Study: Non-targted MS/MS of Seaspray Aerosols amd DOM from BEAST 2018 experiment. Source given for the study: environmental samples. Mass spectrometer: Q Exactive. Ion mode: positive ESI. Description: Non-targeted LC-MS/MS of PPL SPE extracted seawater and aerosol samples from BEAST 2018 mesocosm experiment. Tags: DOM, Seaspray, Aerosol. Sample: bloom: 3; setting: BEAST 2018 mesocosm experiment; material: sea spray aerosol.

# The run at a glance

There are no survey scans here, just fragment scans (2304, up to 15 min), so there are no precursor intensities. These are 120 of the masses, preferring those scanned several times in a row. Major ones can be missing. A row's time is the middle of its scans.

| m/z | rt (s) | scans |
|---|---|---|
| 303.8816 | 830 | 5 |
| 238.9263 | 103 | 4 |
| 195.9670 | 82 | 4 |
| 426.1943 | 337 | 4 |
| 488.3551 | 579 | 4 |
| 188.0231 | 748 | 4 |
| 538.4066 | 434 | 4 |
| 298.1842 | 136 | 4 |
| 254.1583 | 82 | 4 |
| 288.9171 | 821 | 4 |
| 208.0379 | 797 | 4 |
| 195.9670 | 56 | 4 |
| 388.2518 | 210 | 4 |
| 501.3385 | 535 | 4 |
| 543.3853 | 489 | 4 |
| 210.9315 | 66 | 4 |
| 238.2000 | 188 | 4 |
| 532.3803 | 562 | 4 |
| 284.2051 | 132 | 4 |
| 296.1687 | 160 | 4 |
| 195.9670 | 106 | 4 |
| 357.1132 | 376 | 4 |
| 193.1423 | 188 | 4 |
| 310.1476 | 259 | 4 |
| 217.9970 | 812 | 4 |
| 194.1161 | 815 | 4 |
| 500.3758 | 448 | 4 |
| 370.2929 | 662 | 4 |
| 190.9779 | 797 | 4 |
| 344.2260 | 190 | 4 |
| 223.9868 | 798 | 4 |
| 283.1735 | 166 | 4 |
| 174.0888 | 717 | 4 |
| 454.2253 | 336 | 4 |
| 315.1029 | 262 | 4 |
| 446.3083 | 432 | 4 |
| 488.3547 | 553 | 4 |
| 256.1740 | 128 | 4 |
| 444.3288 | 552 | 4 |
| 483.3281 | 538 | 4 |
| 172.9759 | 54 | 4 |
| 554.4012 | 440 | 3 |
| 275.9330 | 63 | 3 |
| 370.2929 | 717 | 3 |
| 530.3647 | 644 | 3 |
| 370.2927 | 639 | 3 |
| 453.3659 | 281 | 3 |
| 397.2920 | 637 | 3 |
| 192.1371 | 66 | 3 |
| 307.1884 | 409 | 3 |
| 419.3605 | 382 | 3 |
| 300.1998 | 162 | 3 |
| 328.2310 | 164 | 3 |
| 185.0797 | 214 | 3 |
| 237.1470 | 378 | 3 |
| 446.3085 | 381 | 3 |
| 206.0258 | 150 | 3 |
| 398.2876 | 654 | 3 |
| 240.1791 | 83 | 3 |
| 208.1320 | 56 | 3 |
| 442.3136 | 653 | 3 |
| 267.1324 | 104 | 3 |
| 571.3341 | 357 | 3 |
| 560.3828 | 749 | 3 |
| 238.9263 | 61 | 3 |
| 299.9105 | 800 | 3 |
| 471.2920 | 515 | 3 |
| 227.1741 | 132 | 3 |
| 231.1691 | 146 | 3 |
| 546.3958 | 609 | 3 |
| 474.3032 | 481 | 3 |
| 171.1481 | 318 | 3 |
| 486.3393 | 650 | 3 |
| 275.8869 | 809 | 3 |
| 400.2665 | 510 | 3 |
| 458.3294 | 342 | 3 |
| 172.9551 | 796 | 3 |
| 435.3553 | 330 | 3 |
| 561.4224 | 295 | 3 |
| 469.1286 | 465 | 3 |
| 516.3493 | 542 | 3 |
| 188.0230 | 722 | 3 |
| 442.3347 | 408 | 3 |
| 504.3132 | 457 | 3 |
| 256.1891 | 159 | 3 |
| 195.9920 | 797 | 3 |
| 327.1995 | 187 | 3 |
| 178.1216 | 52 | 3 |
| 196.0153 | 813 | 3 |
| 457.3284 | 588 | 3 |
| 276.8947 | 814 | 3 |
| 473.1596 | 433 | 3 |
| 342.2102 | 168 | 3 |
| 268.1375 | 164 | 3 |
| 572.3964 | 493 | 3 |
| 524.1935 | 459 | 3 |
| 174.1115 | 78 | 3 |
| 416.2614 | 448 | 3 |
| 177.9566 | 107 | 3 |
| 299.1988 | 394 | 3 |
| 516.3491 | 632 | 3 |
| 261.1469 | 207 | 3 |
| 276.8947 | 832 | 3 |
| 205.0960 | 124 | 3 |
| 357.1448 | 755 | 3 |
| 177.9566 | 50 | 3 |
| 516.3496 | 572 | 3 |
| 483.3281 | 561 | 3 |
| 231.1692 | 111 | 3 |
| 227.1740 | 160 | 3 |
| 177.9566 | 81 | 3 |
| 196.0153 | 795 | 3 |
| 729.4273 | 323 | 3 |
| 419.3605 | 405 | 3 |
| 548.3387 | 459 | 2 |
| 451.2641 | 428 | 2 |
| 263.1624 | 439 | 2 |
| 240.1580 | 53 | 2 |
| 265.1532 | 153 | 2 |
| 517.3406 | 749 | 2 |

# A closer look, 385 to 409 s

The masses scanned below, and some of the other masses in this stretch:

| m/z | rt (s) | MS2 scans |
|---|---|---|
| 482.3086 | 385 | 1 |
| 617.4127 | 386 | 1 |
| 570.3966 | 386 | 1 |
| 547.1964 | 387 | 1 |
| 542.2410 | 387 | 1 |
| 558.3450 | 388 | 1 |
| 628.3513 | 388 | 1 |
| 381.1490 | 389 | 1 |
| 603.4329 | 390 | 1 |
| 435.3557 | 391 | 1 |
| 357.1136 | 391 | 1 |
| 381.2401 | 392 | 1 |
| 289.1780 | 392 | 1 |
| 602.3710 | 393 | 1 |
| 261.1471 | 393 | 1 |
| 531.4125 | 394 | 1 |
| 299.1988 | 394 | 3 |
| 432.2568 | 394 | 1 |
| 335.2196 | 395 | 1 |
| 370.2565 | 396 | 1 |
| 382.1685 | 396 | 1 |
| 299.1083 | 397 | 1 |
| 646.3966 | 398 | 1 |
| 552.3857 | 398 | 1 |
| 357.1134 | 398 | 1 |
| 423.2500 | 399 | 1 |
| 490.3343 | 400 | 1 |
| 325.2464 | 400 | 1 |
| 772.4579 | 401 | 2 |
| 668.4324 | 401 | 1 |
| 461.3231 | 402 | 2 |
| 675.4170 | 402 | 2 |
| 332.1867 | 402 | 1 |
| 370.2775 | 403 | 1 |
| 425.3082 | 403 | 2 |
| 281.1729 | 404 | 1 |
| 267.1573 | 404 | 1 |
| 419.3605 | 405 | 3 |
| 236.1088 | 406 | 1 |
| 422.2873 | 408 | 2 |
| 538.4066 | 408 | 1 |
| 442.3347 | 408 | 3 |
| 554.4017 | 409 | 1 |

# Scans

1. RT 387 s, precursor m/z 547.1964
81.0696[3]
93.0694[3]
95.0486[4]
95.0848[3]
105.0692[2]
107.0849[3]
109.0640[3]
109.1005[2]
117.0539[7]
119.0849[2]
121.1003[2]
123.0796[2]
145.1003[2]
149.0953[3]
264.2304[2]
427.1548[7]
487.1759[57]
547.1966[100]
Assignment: C22H36NaO14+; most likely C22H36O14 as [M+Na]+. No structure assigned. Estimated probability 0.90. Class: Glycerolipids. Another ion of the same compound would help confirm this.
Peak assignments: 81.0696: C6H9+; 93.0694: C7H9+; 95.0486: C6H7O+; 95.0848: C7H11+; 107.0849: C8H11+; 109.0640: C7H9O+; 117.0539: C5H9O3+; 121.1003: C9H13+; 149.0953: C10H13O+; 427.1548: C18H28NaO10+ loss of C4H8O4; 487.1759: C20H32NaO12+ loss of C2H4O2; 547.1966: C22H36NaO14+ (precursor)

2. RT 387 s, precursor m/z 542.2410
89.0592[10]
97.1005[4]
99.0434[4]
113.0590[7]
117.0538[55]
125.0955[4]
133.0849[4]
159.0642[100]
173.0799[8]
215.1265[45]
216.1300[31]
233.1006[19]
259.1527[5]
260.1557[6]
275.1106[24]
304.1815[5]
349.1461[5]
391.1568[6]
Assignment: Elutes with scan 1, and together they fit one molecule, C22H36O14, as [M+Na]+ there and [M+NH4]+ here. The ion is then C22H40NO14+.
Peak assignments: 89.0592: C4H9O2+; 113.0590: C6H9O2+; 117.0538: C5H9O3+; 125.0955: C8H13O+; 133.0849: C6H13O3+; 159.0642: C7H11O4+; 173.0799: C8H13O4+; 215.1265: C11H19O4+; 233.1006: C10H17O6+; 259.1527: C13H23O5+; 275.1106: C12H19O7+; 349.1461: C15H25O9+ loss of C7H15NO5; 391.1568: C17H27O10+ loss of C5H13NO4

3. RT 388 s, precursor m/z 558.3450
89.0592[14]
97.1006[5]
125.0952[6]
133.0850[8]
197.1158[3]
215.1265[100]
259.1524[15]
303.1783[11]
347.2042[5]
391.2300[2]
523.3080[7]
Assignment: C25H52NO12+; most likely C25H48O12 as [M+NH4]+. No structure assigned. Estimated probability 1.00.
Peak assignments: 89.0592: C4H9O2+; 97.1006: C7H13+; 125.0952: C8H13O+; 133.0850: C6H13O3+; 215.1265: C11H19O4+; 259.1524: C13H23O5+; 303.1783: C15H27O6+; 523.3080: C25H47O11+ loss of H2O + NH3
Chance of each structure for C25H48O12 [M+NH4]+: O=C(O)CCCCCCCC(=O)OCCOCCOCCOCCOCCOCCOCCOCCO (in silico), p=0.13; O=C(CCCCCCCC(=O)OCCOCCOCCOCCO)OCCOCCOCCOCCO (in silico), p=0.09; not listed, p=0.78

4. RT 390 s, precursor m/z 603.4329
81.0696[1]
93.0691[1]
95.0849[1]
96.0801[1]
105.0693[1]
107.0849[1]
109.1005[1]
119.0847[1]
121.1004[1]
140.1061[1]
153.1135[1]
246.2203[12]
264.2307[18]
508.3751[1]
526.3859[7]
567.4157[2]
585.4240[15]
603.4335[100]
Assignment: The ion is C35H59N2O6+. Estimated probability 0.98.
Peak assignments: 81.0696: C6H9+; 93.0691: C7H9+; 95.0849: C7H11+; 96.0801: C6H10N+; 105.0693: C8H9+; 107.0849: C8H11+; 109.1005: C8H13+; 119.0847: C9H11+; 121.1004: C9H13+; 140.1061: C8H14NO+; 246.2203: C17H28N+; 264.2307: C17H30NO+; 508.3751: C33H50NO3+; 526.3859: C33H52NO4+ loss of C2H7NO2; 585.4240: C35H57N2O5+ loss of H2O; 603.4335: C35H59N2O6+ (precursor)

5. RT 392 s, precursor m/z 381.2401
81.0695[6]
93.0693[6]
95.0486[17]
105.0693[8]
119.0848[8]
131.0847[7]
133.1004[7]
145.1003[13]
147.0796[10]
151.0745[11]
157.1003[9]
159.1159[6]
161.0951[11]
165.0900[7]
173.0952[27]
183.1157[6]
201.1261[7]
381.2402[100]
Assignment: The ion is C25H33O3+. Estimated probability 0.96.
Peak assignments: 81.0695: C6H9+; 93.0693: C7H9+; 95.0486: C6H7O+; 105.0693: C8H9+; 119.0848: C9H11+; 131.0847: C10H11+; 133.1004: C10H13+; 145.1003: C11H13+; 147.0796: C10H11O+; 151.0745: C9H11O2+; 157.1003: C12H13+; 159.1159: C12H15+; 161.0951: C11H13O+; 165.0900: C10H13O2+; 173.0952: C12H13O+; 183.1157: C14H15+ loss of C11H18O3; 201.1261: C14H17O+ loss of C11H16O2; 381.2402: C25H33O3+ (precursor)

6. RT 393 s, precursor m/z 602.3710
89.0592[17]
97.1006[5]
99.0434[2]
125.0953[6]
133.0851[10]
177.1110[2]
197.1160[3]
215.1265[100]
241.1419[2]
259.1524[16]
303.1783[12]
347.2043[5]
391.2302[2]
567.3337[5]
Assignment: C27H56NO13+; most likely C27H52O13 as [M+NH4]+. No structure assigned. Estimated probability 0.98.
Peak assignments: 89.0592: C4H9O2+; 97.1006: C7H13+; 125.0953: C8H13O+; 133.0851: C6H13O3+; 215.1265: C11H19O4+; 259.1524: C13H23O5+; 303.1783: C15H27O6+; 567.3337: C27H51O12+ loss of H2O + NH3
Chance of each structure for C27H52O13 [M+NH4]+: O=C(O)CCCCCCCC(=O)OCCOCCOCCOCCOCCOCCOCCOCCOCCO (in silico), p=0.15; O=C(CCCCCCCC(=O)OCCOCCOCCOCCOCCO)OCCOCCOCCOCCO (in silico), p=0.07; not listed, p=0.78

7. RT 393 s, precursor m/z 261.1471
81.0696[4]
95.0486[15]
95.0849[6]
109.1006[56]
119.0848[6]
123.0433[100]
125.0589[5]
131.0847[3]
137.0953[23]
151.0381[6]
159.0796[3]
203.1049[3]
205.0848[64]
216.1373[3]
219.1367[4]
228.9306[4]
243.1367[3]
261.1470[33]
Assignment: The ion is C16H21O3+. Estimated probability 0.99.
Peak assignments: 95.0486: C6H7O+ loss of C10H14O2; 95.0849: C7H11+ loss of C9H10O3; 109.1006: C8H13+ loss of C8H8O3; 119.0848: C9H11+ loss of C7H10O3; 123.0433: C7H7O2+ loss of C9H14O; 125.0589: C7H9O2+ loss of C9H12O; 137.0953: C9H13O+ loss of C7H8O2; 151.0381: C8H7O3+ loss of C8H14; 205.0848: C12H13O3+ loss of C4H8; 261.1470: C16H21O3+ (precursor)

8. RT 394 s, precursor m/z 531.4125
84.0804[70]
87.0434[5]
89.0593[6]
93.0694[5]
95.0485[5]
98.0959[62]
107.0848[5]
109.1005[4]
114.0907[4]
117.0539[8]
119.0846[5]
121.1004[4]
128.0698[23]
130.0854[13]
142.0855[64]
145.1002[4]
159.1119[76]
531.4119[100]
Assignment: Ion formula probably C32H55N2O4+. Estimated probability 0.59.
Peak assignments: 84.0804: C5H10N+; 87.0434: C4H7O2+; 93.0694: C7H9+; 95.0485: C6H7O+; 98.0959: C6H12N+; 107.0848: C8H11+; 109.1005: C8H13+; 114.0907: C6H12NO+; 117.0539: C5H9O3+; 119.0846: C9H11+; 121.1004: C9H13+; 128.0698: C6H10NO2+; 130.0854: C6H12NO2+; 142.0855: C7H12NO2+; 145.1002: C11H13+; 159.1119: C7H15N2O2+; 531.4119: C32H55N2O4+ (precursor)

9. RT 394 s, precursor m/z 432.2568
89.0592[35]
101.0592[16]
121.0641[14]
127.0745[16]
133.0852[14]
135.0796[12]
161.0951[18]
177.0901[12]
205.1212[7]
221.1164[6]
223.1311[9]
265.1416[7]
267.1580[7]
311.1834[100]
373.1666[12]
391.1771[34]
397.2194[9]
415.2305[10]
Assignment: C21H38NO8+; most likely C21H34O8 as [M+NH4]+. No structure assigned. Estimated probability 0.93.
Peak assignments: 89.0592: C4H9O2+; 101.0592: C5H9O2+; 121.0641: C8H9O+; 127.0745: C7H11O2+; 133.0852: C6H13O3+; 135.0796: C9H11O+; 161.0951: C11H13O+; 177.0901: C11H13O2+; 205.1212: C13H17O2+; 221.1164: C13H17O3+; 223.1311: C13H19O3+; 267.1580: C15H23O4+ loss of C6H15NO4; 311.1834: C17H27O5+ loss of C4H11NO3; 397.2194: C21H33O7+ loss of H2O + NH3; 415.2305: C21H35O8+ loss of NH3

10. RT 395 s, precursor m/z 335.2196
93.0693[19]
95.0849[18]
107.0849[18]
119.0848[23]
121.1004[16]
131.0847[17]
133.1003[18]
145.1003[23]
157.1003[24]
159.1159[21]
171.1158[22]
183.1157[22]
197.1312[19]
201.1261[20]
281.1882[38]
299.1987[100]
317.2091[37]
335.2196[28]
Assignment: The ion is C20H31O4+. Estimated probability 1.00.
Peak assignments: 93.0693: C7H9+; 95.0849: C7H11+; 107.0849: C8H11+; 119.0848: C9H11+; 121.1004: C9H13+; 131.0847: C10H11+; 133.1003: C10H13+; 145.1003: C11H13+ loss of C9H18O4; 157.1003: C12H13+ loss of C8H18O4; 159.1159: C12H15+ loss of C8H16O4; 171.1158: C13H15+ loss of C7H16O4; 183.1157: C14H15+; 201.1261: C14H17O+ loss of C6H14O3; 281.1882: C20H25O+ loss of 3 H2O; 299.1987: C20H27O2+ loss of 2 H2O; 317.2091: C20H29O3+ loss of H2O; 335.2196: C20H31O4+ (precursor)

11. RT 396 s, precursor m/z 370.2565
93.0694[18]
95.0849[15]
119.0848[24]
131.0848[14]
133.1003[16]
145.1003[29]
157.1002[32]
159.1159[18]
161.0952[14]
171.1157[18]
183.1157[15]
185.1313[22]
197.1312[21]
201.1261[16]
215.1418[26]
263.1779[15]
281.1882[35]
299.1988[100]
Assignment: Ion formula probably C20H36NO5+. Estimated probability 0.89.
Peak assignments: 93.0694: C7H9+; 95.0849: C7H11+; 119.0848: C9H11+; 131.0848: C10H11+; 133.1003: C10H13+; 145.1003: C11H13+; 157.1002: C12H13+; 159.1159: C12H15+; 161.0952: C11H13O+; 171.1157: C13H15+; 183.1157: C14H15+; 185.1313: C14H17+; 197.1312: C15H17+; 201.1261: C14H17O+; 281.1882: C20H25O+; 299.1988: C20H27O2+

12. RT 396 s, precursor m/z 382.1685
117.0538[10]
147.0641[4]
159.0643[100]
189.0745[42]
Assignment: C15H28NO10+; most likely C15H24O10 as [M+NH4]+. No structure assigned. Estimated probability 0.97.
Peak assignments: 117.0538: C5H9O3+; 159.0643: C7H11O4+; 189.0745: C8H13O5+ loss of C7H15NO5
Chance of each structure for C15H24O10 [M+NH4]+: CC(=O)OCC(COC(C)=O)OCOC(COC(C)=O)COC(C)=O (in silico), p=0.06; CC(=O)OCC(COCOCC(COC(C)=O)OC(C)=O)OC(C)=O (in silico), p=0.04; not listed, p=0.90

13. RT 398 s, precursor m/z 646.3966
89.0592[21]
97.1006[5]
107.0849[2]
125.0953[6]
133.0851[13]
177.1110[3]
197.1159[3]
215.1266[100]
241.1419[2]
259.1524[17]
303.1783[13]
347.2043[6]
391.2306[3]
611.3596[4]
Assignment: C29H60NO14+; most likely C29H56O14 as [M+NH4]+. No structure assigned. Estimated probability 0.99.
Peak assignments: 89.0592: C4H9O2+; 97.1006: C7H13+; 125.0953: C8H13O+; 133.0851: C6H13O3+; 215.1266: C11H19O4+; 259.1524: C13H23O5+; 303.1783: C15H27O6+; 347.2043: C17H31O7+; 611.3596: C29H55O13+ loss of H2O + NH3
Chance of each structure for C29H56O14 [M+NH4]+: O=C(O)CCCCCCCC(=O)OCCOCCOCCOCCOCCOCCOCCOCCOCCOCCO (in silico), p=0.16; not listed, p=0.84

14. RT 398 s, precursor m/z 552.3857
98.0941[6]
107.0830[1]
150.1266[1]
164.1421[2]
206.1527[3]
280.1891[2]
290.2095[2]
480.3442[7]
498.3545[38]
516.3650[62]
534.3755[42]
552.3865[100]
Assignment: The ion is C31H54NO7+. Estimated probability 0.99.
Peak assignments: 206.1527: C13H20NO+; 480.3442: C31H46NO3+; 498.3545: C31H48NO4+ loss of 3 H2O; 516.3650: C31H50NO5+ loss of 2 H2O; 534.3755: C31H52NO6+ loss of H2O; 552.3865: C31H54NO7+ (precursor)

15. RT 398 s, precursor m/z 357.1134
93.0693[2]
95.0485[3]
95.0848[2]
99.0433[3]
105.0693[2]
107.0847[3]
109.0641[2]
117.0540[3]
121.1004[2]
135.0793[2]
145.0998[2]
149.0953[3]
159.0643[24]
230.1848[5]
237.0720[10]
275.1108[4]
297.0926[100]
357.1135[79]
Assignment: C14H22NaO9+; most likely C14H22O9 as [M+Na]+. No structure assigned. Estimated probability 0.95.
Peak assignments: 159.0643: C7H11O4+ loss of C7H11NaO5; 237.0720: C10H14NaO5+ loss of C4H8O4; 275.1108: C12H19O7+ loss of C2H3NaO2; 297.0926: C12H18NaO7+ loss of C2H4O2; 357.1135: C14H22NaO9+ (precursor)
Chance of each structure for C14H22O9 [M+Na]+: [2-acetyloxy-3-(2,3-diacetyloxypropoxy)propyl] acetate, CC(=O)OCC(COCC(COC(C)=O)OC(C)=O)OC(C)=O, p=0.43; CC(=O)OCC(COC(C)=O)OCC(COC(C)=O)OC(C)=O, p=0.13; CC(=O)OCC(COC(C)=O)OC(COC(C)=O)COC(C)=O, p=0.09; not listed, p=0.35

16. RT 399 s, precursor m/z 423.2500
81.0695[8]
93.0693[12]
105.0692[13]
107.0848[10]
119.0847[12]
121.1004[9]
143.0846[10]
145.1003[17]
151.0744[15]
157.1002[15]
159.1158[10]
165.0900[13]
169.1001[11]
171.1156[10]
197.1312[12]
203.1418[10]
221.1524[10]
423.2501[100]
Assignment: The ion is C27H35O4+. Estimated probability 0.97.
Peak assignments: 81.0695: C6H9+; 93.0693: C7H9+; 105.0692: C8H9+; 107.0848: C8H11+; 119.0847: C9H11+; 121.1004: C9H13+; 143.0846: C11H11+; 145.1003: C11H13+; 151.0744: C9H11O2+; 157.1002: C12H13+; 159.1158: C12H15+; 165.0900: C10H13O2+; 169.1001: C13H13+; 171.1156: C13H15+; 197.1312: C15H17+; 203.1418: C14H19O+; 221.1524: C14H21O2+; 423.2501: C27H35O4+ (precursor)

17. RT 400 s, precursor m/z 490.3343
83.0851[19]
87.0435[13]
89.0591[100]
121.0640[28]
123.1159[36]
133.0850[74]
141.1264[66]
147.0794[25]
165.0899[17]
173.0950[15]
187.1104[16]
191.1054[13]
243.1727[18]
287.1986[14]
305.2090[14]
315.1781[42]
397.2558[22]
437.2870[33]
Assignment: C25H48NO8+; most likely C25H44O8 as [M+NH4]+. No structure assigned. Estimated probability 1.00.
Peak assignments: 83.0851: C6H11+; 87.0435: C4H7O2+; 89.0591: C4H9O2+; 121.0640: C8H9O+; 123.1159: C9H15+; 133.0850: C6H13O3+; 141.1264: C9H17O+; 147.0794: C10H11O+; 165.0899: C10H13O2+; 173.0950: C12H13O+; 187.1104: C13H15O+; 191.1054: C12H15O2+; 243.1727: C17H23O+; 315.1781: C16H27O6+ loss of C9H21NO2; 397.2558: C22H37O6+; 437.2870: C25H41O6+ loss of 2 H2O + NH3

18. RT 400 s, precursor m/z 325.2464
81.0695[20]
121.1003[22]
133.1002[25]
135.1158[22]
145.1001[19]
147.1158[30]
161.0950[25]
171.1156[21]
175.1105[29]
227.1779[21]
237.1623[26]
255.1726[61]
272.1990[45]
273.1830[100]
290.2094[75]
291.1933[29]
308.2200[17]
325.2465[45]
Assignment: Ion formula probably C18H33N2O3+. This spectrum alone may not be enough to confirm it. Estimated probability 0.54.
Peak assignments: 81.0695: C6H9+; 121.1003: C9H13+; 133.1002: C10H13+ loss of C8H20N2O3; 135.1158: C10H15+ loss of C8H18N2O3; 145.1001: C11H13+; 147.1158: C11H15+ loss of C7H18N2O3; 161.0950: C11H13O+; 171.1156: C13H15+; 175.1105: C12H15O+; 227.1779: C17H23+; 272.1990: C18H26NO+ loss of 2 H2O + NH3; 290.2094: C18H28NO2+ loss of H2O + NH3; 308.2200: C18H30NO3+ loss of NH3; 325.2465: C18H33N2O3+ (precursor)

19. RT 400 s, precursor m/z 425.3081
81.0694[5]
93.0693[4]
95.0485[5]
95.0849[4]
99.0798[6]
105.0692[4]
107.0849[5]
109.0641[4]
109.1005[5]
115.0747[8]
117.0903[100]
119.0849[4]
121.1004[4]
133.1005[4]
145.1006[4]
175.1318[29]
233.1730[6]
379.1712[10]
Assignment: Likely PPG (7), CC(O)COC(C)COC(C)COC(C)COC(C)COC(C)COC(C)CO or a close isomer (C21H44O8, [M+H]+). Estimated probability 0.75. Class: Organooxygen compounds.
Peak assignments: 81.0694: C6H9+; 93.0693: C7H9+; 95.0485: C6H7O+; 95.0849: C7H11+; 99.0798: C6H11O+; 107.0849: C8H11+; 109.0641: C7H9O+; 109.1005: C8H13+; 115.0747: C6H11O2+; 117.0903: C6H13O2+; 119.0849: C9H11+; 121.1004: C9H13+; 145.1006: C11H13+; 175.1318: C9H19O3+; 233.1730: C12H25O4+ loss of C9H20O4
Chance of each structure for C21H44O8 [M+H]+: PPG (7), CC(O)COC(C)COC(C)COC(C)COC(C)COC(C)COC(C)CO, p=0.33; OCCCOCCCOCCCOCCCOCCCOCCCOCCCO, p=0.05; CC(O)COCC(C)OCC(C)OCC(C)OCC(C)OCC(C)OCC(C)O, p=0.04; not listed, p=0.58

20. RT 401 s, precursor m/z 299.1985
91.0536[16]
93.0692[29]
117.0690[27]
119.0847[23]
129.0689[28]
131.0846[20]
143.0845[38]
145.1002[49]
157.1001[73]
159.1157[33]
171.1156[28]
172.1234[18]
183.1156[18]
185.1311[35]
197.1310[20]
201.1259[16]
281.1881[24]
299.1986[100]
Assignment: The ion is C20H27O2+. Estimated probability 1.00.
Peak assignments: 91.0536: C7H7+; 93.0692: C7H9+; 117.0690: C9H9+ loss of C11H18O2; 119.0847: C9H11+ loss of C11H16O2; 129.0689: C10H9+ loss of C10H18O2; 131.0846: C10H11+ loss of C10H16O2; 143.0845: C11H11+ loss of C9H16O2; 145.1002: C11H13+ loss of C9H14O2; 157.1001: C12H13+ loss of C8H14O2; 159.1157: C12H15+ loss of C8H12O2; 171.1156: C13H15+ loss of C7H12O2; 172.1234: C13H16+•; 183.1156: C14H15+ loss of C6H12O2; 185.1311: C14H17+ loss of C6H10O2; 197.1310: C15H17+ loss of C5H10O2; 201.1259: C14H17O+ loss of C6H10O; 281.1881: C20H25O+ loss of H2O; 299.1986: C20H27O2+ (precursor)

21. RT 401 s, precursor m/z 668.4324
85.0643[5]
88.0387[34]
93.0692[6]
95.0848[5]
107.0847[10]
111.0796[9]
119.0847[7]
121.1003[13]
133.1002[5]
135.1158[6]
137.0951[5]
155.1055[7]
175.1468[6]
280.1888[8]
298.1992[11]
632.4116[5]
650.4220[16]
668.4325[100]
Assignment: The ion is C36H62NO10+. Estimated probability 0.99.
Peak assignments: 85.0643: C5H9O+; 88.0387: C3H6NO2+; 93.0692: C7H9+; 95.0848: C7H11+; 107.0847: C8H11+; 111.0796: C7H11O+; 119.0847: C9H11+; 121.1003: C9H13+; 133.1002: C10H13+; 135.1158: C10H15+; 137.0951: C9H13O+; 155.1055: C9H15O2+; 175.1468: C13H19+; 280.1888: C16H26NO3+; 298.1992: C16H28NO4+; 632.4116: C36H58NO8+ loss of 2 H2O; 650.4220: C36H60NO9+ loss of H2O; 668.4325: C36H62NO10+ (precursor)

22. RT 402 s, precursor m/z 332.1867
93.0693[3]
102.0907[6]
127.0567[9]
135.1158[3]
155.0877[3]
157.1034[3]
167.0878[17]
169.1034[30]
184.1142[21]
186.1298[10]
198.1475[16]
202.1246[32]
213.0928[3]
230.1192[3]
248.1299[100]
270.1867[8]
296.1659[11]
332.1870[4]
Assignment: C16H30NO4S+; most likely C16H29NO4S as [M+H]+. No structure assigned. Estimated probability 0.91.
Peak assignments: 102.0907: C5H12NO+; 127.0567: C7H11S+; 167.0878: C10H15S+ loss of C6H15NO4; 169.1034: C10H17S+ loss of C6H13NO4; 184.1142: C10H18NS+ loss of C6H12O4; 186.1298: C10H20NS+ loss of C6H10O4; 198.1475: C11H20NO2+ loss of C5H10O2S; 202.1246: C10H20NOS+ loss of C6H10O3; 248.1299: C11H22NO3S+ loss of C5H8O; 270.1867: C15H28NOS+ loss of CH2O3; 296.1659: C16H26NO2S+ loss of 2 H2O; 332.1870: C16H30NO4S+ (precursor)

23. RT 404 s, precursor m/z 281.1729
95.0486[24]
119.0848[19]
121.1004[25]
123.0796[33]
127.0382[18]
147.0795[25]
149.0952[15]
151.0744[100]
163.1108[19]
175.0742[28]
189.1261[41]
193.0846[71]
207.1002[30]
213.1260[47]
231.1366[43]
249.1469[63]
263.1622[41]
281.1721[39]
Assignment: The ion is C16H25O4+. Estimated probability 1.00.
Peak assignments: 95.0486: C6H7O+ loss of C10H18O3; 119.0848: C9H11+ loss of C7H14O4; 121.1004: C9H13+ loss of C7H12O4; 123.0796: C8H11O+ loss of C8H14O3; 127.0382: C6H7O3+ loss of C10H18O; 147.0795: C10H11O+ loss of C6H14O3; 149.0952: C10H13O+ loss of C6H12O3; 151.0744: C9H11O2+ loss of C7H14O2; 163.1108: C11H15O+ loss of C5H10O3; 189.1261: C13H17O+ loss of C3H8O3; 193.0846: C11H13O3+ loss of C5H12O; 207.1002: C12H15O3+ loss of C4H10O; 213.1260: C15H17O+; 231.1366: C15H19O2+; 249.1469: C15H21O3+ loss of CH4O; 263.1622: C16H23O3+ loss of H2O; 281.1721: C16H25O4+ (precursor)

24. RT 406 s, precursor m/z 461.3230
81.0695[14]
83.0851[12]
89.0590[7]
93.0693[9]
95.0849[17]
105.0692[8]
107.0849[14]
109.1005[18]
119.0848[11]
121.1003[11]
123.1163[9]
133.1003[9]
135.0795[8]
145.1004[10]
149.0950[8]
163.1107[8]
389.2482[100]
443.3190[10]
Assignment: C28H45O5+; most likely C28H44O5 as [M+H]+. No structure assigned.

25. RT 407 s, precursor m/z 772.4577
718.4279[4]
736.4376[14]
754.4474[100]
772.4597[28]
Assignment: C43H66NO11+; most likely C43H65NO11 as [M+H]+. No structure assigned. Estimated probability 0.96.
Peak assignments: 736.4376: C43H62NO9+ loss of 2 H2O; 754.4474: C43H64NO10+ loss of H2O; 772.4597: C43H66NO11+ (precursor)
Chance of each structure for C43H65NO11 [M+H]+: C=C1CCCC2=NCC(C)C(C)CC23CCC(C(O)CCC(=O)O)=CC3C2OC3(CC4CCCC5(CCC6(OC(C1)CC(O)C6O)O5)O4)CC(C)C(O)C2O3 (in silico), p=0.12; not listed, p=0.88

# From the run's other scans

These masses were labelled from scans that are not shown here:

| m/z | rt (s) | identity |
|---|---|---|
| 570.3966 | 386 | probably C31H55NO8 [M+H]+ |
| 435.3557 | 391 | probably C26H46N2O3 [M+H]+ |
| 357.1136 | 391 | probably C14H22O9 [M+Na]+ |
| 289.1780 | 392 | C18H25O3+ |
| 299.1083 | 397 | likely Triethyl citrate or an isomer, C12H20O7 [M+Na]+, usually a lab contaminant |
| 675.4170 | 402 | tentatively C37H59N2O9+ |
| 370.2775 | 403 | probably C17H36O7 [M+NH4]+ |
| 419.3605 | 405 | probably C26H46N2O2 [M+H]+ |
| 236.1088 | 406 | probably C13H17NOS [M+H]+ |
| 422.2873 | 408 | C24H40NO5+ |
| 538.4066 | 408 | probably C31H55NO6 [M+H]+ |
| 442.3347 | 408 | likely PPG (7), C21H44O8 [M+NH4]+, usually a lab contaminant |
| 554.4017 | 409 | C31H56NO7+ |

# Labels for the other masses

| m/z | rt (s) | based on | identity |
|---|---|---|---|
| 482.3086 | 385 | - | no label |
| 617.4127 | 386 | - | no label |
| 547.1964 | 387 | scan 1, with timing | probably [M+Na]+ of the molecule that gives 542.2410 (C22H36O14) |
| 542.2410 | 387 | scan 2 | probably C22H36O14 [M+NH4]+ |
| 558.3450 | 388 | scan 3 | probably C25H48O12 [M+NH4]+ |
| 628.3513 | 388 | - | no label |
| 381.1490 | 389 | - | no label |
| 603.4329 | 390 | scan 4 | C35H59N2O6+ |
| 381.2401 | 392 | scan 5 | C25H33O3+ |
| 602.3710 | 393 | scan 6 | probably C27H52O13 [M+NH4]+ |
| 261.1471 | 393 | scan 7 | C16H21O3+ |
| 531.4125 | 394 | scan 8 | tentatively C32H55N2O4+ |
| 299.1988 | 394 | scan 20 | C20H27O2+ |
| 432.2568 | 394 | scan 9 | probably C21H34O8 [M+NH4]+ |
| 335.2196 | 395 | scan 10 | C20H31O4+ |
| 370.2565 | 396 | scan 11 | tentatively C20H36NO5+ |
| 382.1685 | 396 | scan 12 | probably C15H24O10 [M+NH4]+ |
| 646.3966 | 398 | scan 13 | probably C29H56O14 [M+NH4]+ |
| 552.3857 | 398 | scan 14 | C31H54NO7+ |
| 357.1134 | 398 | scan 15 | probably C14H22O9 [M+Na]+ |
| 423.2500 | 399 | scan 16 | C27H35O4+ |
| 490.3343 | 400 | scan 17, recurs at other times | probably C25H44O8 [M+NH4]+ (perhaps background, or a peak's tail) |
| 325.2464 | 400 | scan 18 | tentatively C18H33N2O3+ |
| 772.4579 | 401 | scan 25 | probably C43H65NO11 [M+H]+ |
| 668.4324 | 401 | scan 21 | C36H62NO10+ |
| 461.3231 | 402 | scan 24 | probably C28H44O5 [M+H]+ |
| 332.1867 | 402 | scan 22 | probably C16H29NO4S [M+H]+ |
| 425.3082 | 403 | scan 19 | likely PPG (7) or an isomer, C21H44O8 [M+H]+, usually a lab contaminant |
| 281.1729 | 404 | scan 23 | C16H25O4+ |
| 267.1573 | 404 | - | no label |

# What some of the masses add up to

- At 387 s, 2 masses probably come from one molecule, C22H36O14: 542.2410 [M+NH4]+ and 547.1964 [M+Na]+.